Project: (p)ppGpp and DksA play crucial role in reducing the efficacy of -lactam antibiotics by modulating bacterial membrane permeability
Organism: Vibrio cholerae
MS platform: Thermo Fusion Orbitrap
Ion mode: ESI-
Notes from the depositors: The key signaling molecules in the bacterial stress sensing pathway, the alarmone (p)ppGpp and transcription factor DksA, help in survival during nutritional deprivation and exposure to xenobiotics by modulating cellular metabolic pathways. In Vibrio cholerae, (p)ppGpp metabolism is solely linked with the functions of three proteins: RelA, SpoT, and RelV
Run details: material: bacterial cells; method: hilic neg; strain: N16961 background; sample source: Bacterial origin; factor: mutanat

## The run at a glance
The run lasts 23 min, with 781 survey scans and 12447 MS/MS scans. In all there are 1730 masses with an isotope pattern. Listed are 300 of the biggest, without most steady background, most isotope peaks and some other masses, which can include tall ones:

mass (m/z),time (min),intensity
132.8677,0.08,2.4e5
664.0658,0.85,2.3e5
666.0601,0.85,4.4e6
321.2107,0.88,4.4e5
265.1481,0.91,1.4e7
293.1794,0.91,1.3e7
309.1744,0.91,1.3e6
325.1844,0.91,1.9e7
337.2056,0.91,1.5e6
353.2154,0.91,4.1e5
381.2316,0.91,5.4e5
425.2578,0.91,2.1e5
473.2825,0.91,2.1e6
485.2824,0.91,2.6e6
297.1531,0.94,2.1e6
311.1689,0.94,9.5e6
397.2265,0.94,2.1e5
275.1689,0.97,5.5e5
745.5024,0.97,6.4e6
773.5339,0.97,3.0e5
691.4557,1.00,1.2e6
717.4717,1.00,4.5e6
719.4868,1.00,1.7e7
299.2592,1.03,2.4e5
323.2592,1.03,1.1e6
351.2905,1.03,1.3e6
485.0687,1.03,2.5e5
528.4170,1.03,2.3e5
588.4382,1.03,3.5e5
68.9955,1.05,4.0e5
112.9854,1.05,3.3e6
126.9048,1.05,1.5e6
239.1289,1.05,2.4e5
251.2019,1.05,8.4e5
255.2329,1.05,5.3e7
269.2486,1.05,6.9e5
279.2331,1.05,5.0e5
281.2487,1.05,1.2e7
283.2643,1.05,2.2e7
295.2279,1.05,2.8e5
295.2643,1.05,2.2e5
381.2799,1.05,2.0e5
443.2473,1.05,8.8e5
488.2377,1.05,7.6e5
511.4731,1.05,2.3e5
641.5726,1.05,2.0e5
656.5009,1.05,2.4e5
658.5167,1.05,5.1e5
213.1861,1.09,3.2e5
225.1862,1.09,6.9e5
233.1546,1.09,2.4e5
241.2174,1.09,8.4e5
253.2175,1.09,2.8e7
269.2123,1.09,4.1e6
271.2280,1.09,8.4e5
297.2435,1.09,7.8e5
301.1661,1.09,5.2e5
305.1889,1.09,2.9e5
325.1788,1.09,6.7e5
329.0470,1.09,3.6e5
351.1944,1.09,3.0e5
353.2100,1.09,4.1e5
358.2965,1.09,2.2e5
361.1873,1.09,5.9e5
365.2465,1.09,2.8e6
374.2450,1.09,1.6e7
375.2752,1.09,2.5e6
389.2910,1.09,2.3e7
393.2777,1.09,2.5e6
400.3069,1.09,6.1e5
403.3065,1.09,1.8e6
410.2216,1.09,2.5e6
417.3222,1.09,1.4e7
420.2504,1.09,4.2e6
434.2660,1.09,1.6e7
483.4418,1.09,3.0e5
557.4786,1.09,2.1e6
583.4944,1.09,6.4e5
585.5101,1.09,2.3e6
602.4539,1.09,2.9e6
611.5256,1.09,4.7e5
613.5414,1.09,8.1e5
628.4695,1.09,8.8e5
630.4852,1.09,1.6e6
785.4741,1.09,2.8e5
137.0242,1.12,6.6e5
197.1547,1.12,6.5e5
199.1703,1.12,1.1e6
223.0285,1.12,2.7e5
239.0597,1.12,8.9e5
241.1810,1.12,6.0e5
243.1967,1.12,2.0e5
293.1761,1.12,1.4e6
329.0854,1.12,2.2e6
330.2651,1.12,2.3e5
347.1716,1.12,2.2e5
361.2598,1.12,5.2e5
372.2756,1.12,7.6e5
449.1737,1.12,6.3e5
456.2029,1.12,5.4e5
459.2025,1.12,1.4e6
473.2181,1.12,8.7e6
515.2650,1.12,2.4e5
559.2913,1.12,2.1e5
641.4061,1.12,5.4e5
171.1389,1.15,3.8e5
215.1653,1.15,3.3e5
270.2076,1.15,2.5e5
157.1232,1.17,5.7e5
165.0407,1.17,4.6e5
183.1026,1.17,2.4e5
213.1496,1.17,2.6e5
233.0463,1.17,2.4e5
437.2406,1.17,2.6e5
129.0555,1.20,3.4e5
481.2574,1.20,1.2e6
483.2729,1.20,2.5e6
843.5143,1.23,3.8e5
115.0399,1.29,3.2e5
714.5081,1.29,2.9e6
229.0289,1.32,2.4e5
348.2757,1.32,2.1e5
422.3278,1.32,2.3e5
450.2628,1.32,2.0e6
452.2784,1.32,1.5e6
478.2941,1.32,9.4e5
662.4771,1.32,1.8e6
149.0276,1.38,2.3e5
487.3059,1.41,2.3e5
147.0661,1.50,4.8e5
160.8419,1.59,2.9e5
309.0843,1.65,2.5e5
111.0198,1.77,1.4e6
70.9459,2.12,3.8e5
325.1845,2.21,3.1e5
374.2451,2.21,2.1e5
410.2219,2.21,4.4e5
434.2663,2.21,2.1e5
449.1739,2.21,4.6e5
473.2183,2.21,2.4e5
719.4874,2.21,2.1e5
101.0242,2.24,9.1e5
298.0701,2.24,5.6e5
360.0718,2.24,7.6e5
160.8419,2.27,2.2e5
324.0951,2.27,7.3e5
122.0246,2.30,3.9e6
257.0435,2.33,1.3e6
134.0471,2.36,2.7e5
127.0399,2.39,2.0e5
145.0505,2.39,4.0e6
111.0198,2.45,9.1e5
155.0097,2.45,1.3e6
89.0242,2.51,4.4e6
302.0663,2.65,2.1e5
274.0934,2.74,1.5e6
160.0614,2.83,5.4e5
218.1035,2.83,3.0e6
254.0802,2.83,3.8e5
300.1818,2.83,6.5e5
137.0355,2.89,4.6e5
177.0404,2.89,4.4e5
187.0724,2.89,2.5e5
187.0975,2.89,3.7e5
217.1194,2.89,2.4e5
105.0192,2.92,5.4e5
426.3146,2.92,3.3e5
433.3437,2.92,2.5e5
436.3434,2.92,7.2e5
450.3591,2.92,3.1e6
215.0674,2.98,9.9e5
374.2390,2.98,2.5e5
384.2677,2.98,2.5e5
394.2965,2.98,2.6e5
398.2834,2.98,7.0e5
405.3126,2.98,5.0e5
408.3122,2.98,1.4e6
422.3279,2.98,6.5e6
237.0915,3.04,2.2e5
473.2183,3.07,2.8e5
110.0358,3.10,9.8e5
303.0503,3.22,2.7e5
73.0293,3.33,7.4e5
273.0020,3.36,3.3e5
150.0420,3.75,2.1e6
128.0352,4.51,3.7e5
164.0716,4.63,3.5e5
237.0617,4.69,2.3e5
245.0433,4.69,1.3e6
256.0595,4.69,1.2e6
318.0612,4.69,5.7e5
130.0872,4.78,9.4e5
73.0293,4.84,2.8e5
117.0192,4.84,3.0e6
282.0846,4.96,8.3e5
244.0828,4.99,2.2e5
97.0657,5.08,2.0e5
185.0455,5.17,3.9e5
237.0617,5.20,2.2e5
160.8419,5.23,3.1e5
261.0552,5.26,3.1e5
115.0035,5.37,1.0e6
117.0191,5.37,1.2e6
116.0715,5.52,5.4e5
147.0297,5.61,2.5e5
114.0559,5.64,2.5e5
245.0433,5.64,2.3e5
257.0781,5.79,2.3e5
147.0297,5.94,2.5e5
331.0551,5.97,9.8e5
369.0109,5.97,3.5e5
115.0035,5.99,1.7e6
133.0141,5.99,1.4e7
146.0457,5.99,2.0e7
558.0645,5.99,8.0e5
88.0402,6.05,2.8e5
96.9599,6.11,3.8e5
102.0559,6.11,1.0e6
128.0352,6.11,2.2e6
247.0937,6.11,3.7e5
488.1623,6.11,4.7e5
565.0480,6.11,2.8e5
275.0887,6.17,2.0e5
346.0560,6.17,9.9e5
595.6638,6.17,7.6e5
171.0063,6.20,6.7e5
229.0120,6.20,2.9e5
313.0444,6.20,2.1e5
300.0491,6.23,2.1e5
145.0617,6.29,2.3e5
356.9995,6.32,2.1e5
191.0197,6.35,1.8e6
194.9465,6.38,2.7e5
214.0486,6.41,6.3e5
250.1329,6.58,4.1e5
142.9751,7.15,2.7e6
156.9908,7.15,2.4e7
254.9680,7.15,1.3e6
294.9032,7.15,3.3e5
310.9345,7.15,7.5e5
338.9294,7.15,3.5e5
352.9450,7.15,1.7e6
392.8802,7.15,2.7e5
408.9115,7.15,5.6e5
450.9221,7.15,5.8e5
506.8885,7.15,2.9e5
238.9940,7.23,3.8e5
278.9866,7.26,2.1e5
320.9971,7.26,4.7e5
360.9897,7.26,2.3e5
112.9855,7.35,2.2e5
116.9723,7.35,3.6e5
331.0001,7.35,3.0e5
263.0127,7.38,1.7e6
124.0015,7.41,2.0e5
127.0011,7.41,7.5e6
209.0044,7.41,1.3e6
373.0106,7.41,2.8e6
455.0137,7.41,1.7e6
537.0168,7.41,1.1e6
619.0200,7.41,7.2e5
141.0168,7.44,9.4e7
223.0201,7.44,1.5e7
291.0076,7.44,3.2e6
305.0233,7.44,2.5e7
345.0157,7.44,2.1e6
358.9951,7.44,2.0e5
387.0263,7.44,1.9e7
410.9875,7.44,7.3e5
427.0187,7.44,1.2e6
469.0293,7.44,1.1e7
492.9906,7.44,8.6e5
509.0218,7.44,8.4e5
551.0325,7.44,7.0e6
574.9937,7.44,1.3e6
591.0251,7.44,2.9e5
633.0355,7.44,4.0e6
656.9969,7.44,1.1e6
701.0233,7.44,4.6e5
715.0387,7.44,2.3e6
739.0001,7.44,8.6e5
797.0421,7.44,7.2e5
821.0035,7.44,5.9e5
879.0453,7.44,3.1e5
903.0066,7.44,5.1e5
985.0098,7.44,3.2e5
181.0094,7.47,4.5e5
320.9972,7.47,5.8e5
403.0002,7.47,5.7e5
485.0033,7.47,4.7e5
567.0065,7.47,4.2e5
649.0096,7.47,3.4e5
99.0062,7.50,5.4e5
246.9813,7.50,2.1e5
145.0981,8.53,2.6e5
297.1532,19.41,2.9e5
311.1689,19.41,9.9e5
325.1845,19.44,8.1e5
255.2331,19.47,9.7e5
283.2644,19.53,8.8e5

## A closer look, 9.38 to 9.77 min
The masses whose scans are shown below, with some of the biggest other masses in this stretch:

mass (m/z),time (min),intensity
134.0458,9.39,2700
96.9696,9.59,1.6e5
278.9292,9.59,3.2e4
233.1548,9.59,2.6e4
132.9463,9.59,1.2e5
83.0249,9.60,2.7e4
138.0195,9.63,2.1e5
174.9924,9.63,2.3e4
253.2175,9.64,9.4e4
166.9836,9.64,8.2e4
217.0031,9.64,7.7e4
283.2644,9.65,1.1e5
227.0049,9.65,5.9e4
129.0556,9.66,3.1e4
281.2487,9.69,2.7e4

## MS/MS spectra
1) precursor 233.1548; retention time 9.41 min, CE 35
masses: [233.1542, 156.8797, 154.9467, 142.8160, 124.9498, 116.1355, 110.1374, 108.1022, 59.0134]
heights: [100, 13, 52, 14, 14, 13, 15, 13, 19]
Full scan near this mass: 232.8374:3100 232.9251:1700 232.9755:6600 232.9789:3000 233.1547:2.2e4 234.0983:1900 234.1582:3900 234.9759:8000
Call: Ion formula C15H21O2-; adduct and structure open. A better scan would help confirm this. Much of the strong signal is not assigned to this ion.

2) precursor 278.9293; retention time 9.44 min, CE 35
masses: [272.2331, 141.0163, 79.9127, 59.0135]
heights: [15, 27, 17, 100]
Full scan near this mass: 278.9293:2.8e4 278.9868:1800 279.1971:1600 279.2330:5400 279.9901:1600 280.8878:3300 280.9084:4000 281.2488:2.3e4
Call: Probably not a sample metabolite as such: salt cluster ion, C4H6O8ClNaK-. (p = 0.96)

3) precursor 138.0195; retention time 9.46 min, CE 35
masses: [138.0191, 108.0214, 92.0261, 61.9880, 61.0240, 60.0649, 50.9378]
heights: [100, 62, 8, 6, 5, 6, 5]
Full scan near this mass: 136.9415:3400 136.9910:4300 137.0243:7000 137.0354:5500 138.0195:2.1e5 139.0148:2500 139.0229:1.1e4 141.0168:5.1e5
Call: Likely formula C6H5NO3 ([M-H]-, ion C6H4NO3-).

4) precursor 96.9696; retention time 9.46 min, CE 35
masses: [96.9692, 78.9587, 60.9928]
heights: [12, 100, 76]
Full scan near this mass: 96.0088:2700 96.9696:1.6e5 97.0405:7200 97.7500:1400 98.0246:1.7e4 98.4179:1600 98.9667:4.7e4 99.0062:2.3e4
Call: Likely formula CH3ClO3 ([M-H]-, ion CH2ClO3-). A better scan would help confirm this. (p = 0.80).
Chance of each structure: chloromethanetriol, OC(O)(O)Cl as [M-H]- (0.28); Carbonic acid, O=C(O)O as [M+Cl]- (0.05); none of these (0.67)
Peak assignments: 60.9928 = CHO3- loss of HCl; 78.9587 = CClO2- loss of H2O; 96.9692 = CH2ClO3- (precursor)

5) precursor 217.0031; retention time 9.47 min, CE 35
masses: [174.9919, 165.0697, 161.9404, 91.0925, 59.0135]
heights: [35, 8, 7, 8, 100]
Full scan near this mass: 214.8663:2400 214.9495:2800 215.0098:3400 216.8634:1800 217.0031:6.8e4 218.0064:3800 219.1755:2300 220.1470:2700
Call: Precursor loses C2H2O to 174.9919.

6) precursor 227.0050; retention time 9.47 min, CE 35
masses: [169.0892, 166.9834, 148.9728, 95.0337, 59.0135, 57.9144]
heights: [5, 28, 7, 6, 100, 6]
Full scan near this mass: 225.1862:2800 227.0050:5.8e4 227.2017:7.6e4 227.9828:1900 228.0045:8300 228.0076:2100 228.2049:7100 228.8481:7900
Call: Candidate ion formulas, none certain: C6H11O5S2- 0.26. The spectrum may be mixed.

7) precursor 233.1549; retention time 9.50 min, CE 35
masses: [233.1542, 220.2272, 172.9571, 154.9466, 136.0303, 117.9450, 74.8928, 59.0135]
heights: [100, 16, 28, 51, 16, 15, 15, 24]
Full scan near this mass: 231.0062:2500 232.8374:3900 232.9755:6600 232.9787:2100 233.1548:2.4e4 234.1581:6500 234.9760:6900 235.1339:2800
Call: Best ion formula, uncertain: C15H21O2-. A better scan would help confirm this. Much of the strong signal is not assigned to this ion.

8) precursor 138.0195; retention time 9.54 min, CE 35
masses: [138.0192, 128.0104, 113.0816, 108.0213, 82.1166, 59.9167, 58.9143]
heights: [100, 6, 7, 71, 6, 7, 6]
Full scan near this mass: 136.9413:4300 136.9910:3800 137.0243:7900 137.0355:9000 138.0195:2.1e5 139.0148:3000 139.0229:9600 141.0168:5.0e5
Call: Likely formula C6H5NO3 ([M-H]-, ion C6H4NO3-).

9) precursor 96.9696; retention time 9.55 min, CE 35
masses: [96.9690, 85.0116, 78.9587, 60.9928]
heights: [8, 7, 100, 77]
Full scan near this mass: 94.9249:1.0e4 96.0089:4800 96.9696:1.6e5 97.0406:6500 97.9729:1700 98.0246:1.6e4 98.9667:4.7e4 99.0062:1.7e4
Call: Likely formula CH3ClO3 ([M-H]-, ion CH2ClO3-). A better scan would help confirm this. (p = 0.80).
Chance of each structure: chloromethanetriol, OC(O)(O)Cl as [M-H]- (0.28); Carbonic acid, O=C(O)O as [M+Cl]- (0.05); none of these (0.67)
Peak assignments: 60.9928 = CHO3- loss of HCl; 78.9587 = CClO2- loss of H2O; 96.9690 = CH2ClO3- (precursor)

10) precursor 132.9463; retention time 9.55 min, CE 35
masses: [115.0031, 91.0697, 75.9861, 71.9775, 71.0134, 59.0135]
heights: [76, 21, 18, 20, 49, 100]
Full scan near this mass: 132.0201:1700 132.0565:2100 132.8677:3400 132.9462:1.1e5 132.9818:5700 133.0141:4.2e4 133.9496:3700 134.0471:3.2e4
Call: Not annotated.

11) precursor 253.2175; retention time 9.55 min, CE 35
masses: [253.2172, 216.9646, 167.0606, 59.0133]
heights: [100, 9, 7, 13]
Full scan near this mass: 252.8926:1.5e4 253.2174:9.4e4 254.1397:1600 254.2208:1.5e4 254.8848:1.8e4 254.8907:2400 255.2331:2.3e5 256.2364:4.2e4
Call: Best ion formula, uncertain: C16H29O2-.

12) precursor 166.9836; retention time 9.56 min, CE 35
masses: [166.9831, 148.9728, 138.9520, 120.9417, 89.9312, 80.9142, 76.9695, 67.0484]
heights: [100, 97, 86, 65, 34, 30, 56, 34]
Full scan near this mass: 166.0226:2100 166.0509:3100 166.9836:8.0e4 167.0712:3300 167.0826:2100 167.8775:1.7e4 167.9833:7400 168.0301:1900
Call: Likely inorganic or metal-containing ion. (p = 0.80)

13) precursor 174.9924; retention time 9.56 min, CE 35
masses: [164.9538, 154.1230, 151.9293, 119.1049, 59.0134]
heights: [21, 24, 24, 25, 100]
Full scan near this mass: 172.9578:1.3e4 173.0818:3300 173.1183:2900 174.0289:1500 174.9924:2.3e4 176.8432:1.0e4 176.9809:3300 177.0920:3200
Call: No annotation.

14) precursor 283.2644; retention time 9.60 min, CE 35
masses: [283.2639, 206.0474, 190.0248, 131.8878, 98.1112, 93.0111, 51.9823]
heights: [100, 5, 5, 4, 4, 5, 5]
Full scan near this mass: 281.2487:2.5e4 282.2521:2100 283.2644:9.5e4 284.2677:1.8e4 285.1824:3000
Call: Best ion formula, uncertain: C18H35O2-.

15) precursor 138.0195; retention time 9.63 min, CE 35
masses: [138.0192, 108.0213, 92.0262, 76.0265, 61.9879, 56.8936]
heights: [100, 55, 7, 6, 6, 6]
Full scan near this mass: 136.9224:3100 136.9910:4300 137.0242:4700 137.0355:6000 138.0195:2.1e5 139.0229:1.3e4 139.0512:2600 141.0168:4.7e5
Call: Ion formula C6H4NO3-; adduct and structure open.

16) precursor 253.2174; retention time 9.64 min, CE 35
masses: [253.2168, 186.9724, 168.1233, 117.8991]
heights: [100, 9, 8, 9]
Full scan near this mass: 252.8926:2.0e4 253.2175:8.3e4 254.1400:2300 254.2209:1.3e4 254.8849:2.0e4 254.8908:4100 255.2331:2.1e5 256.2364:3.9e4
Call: Best ion formula, uncertain: C16H29O2-.

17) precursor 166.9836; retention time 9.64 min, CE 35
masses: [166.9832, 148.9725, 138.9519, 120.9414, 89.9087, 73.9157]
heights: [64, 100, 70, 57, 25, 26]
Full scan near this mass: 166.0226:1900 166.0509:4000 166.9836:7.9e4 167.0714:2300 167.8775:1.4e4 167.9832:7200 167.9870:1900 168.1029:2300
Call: Likely inorganic or metal-containing ion. (p = 0.65)

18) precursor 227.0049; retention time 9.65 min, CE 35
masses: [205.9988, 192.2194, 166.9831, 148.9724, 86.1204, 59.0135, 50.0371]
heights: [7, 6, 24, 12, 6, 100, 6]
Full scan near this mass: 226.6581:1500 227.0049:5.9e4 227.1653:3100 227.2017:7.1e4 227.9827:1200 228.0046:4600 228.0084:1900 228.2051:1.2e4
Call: Candidate ion formulas, none certain: C6H11O5S2- 0.13. The spectrum may be mixed.

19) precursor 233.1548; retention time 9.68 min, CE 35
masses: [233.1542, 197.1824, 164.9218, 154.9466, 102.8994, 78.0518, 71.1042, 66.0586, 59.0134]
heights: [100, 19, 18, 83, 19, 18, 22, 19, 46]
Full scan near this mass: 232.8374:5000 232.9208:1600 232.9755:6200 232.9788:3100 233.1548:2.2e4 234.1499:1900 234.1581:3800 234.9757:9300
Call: Ion formula C15H21O2-; adduct and structure open. A better scan would help confirm this. Much of the strong signal is not assigned to this ion.

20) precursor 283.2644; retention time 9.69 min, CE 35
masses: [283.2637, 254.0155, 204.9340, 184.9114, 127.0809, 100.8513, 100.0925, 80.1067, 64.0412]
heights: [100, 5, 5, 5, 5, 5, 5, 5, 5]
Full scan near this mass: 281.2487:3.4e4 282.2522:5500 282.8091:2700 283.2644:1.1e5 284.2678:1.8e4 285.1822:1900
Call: Best ion formula, uncertain: C18H35O2-.

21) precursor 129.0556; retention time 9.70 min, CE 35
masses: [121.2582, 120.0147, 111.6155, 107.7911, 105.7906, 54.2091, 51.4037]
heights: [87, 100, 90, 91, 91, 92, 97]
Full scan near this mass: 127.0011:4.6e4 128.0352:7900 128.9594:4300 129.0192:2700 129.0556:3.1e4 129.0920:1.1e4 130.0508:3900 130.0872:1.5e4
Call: Best ion formula, uncertain: C6H9O3-. A better scan would help confirm this. Much of the strong signal is not assigned to this ion.

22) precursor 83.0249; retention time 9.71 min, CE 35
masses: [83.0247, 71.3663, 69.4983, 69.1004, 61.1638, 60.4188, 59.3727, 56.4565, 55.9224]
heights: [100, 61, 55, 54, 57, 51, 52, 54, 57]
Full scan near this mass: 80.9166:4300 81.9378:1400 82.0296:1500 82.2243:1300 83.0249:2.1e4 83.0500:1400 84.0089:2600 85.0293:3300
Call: Best ion formula, uncertain: C3H3N2O-. A better scan would help confirm this. Much of the strong signal is not assigned to this ion.

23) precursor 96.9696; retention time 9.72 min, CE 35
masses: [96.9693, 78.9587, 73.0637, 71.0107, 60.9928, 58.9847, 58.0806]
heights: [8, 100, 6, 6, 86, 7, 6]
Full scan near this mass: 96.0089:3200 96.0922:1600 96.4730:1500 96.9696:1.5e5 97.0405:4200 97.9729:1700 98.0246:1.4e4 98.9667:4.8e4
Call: Precursor loses H2O to 78.9587, HCl to 60.9928.

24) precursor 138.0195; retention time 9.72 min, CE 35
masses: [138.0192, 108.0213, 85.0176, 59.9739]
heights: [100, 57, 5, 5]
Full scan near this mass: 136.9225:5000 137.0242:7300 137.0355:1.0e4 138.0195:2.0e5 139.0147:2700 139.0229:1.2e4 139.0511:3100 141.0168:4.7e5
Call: Likely formula C6H5NO3 ([M-H]-, ion C6H4NO3-).

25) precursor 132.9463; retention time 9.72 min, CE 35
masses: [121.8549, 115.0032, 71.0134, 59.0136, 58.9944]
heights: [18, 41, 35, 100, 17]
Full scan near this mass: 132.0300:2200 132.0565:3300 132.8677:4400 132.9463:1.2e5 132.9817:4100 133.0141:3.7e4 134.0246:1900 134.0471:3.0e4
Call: Unassigned.

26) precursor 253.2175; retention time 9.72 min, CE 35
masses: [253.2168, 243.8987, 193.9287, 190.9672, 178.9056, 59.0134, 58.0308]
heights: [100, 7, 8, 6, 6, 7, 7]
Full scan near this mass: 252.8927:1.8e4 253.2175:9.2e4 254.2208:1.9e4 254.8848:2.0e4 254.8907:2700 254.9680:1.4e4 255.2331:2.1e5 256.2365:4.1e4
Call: Best ion formula, uncertain: C16H29O2-. A better scan would help confirm this.

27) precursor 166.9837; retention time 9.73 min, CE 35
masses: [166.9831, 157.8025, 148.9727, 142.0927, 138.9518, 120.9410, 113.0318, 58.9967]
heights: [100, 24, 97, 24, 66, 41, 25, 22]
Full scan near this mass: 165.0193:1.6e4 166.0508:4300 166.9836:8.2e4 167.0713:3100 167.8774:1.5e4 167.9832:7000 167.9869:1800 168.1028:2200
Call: Precursor loses H2O to 148.9727, C2H4 to 138.9518, C2H6O to 120.9410.

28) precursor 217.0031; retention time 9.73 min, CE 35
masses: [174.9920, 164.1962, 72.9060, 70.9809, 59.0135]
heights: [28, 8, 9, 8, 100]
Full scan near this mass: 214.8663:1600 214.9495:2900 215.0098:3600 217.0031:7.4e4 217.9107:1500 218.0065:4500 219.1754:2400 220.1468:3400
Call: Precursor loses C2H2O to 174.9920.

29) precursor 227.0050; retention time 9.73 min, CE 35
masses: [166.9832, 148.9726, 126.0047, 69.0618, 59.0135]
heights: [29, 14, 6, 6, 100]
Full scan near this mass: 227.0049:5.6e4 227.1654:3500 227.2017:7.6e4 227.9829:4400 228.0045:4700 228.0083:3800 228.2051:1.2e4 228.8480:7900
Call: Candidate ion formulas, none certain: C6H11O5S2- 0.09. The spectrum may be mixed.

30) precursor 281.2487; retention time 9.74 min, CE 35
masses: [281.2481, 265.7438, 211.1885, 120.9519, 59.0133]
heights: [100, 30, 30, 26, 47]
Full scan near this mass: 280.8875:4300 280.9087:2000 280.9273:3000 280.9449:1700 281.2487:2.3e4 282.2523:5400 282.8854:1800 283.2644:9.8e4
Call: Best ion formula, uncertain: C18H33O2-.

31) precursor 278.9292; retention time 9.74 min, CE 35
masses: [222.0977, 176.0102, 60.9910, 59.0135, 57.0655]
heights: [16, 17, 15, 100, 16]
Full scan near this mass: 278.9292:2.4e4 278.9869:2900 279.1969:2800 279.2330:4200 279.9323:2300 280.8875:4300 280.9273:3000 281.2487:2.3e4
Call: Probably not a sample metabolite as such: salt cluster ion, C4H6O8ClNaK-. A better scan would help confirm this. (p = 0.95)

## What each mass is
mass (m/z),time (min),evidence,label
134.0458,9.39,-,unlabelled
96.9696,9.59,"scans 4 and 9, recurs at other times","probably CH3ClO3 [M-H]- (perhaps background, or a peak's tail)"
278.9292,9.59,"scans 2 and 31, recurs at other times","probably a salt cluster ion (perhaps background, or a peak's tail)"
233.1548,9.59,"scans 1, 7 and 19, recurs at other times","probably C15H21O2- (the spectrum may be mixed) (perhaps background, or a peak's tail)"
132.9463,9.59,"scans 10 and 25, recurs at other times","unlabelled (perhaps background, or a peak's tail)"
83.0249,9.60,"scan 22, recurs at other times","tentatively C3H3N2O- (the spectrum may be mixed) (perhaps background, or a peak's tail)"
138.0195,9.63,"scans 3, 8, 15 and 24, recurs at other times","probably C6H5NO3 [M-H]- (perhaps background, or a peak's tail)"
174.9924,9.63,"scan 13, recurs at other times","unlabelled (perhaps background, or a peak's tail)"
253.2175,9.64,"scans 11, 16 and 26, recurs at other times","tentatively C16H29O2- (perhaps background, or a peak's tail)"
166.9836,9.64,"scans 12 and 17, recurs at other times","probably an inorganic or metal-containing ion (perhaps background, or a peak's tail)"
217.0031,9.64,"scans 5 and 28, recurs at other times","unlabelled (perhaps background, or a peak's tail)"
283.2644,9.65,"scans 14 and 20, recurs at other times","tentatively C18H35O2- (perhaps background, or a peak's tail)"
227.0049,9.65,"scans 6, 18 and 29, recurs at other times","unlabelled (perhaps background, or a peak's tail)"
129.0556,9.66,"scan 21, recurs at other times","tentatively C6H9O3- (the spectrum may be mixed) (perhaps background, or a peak's tail)"
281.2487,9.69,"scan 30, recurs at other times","tentatively C18H33O2- (perhaps background, or a peak's tail)"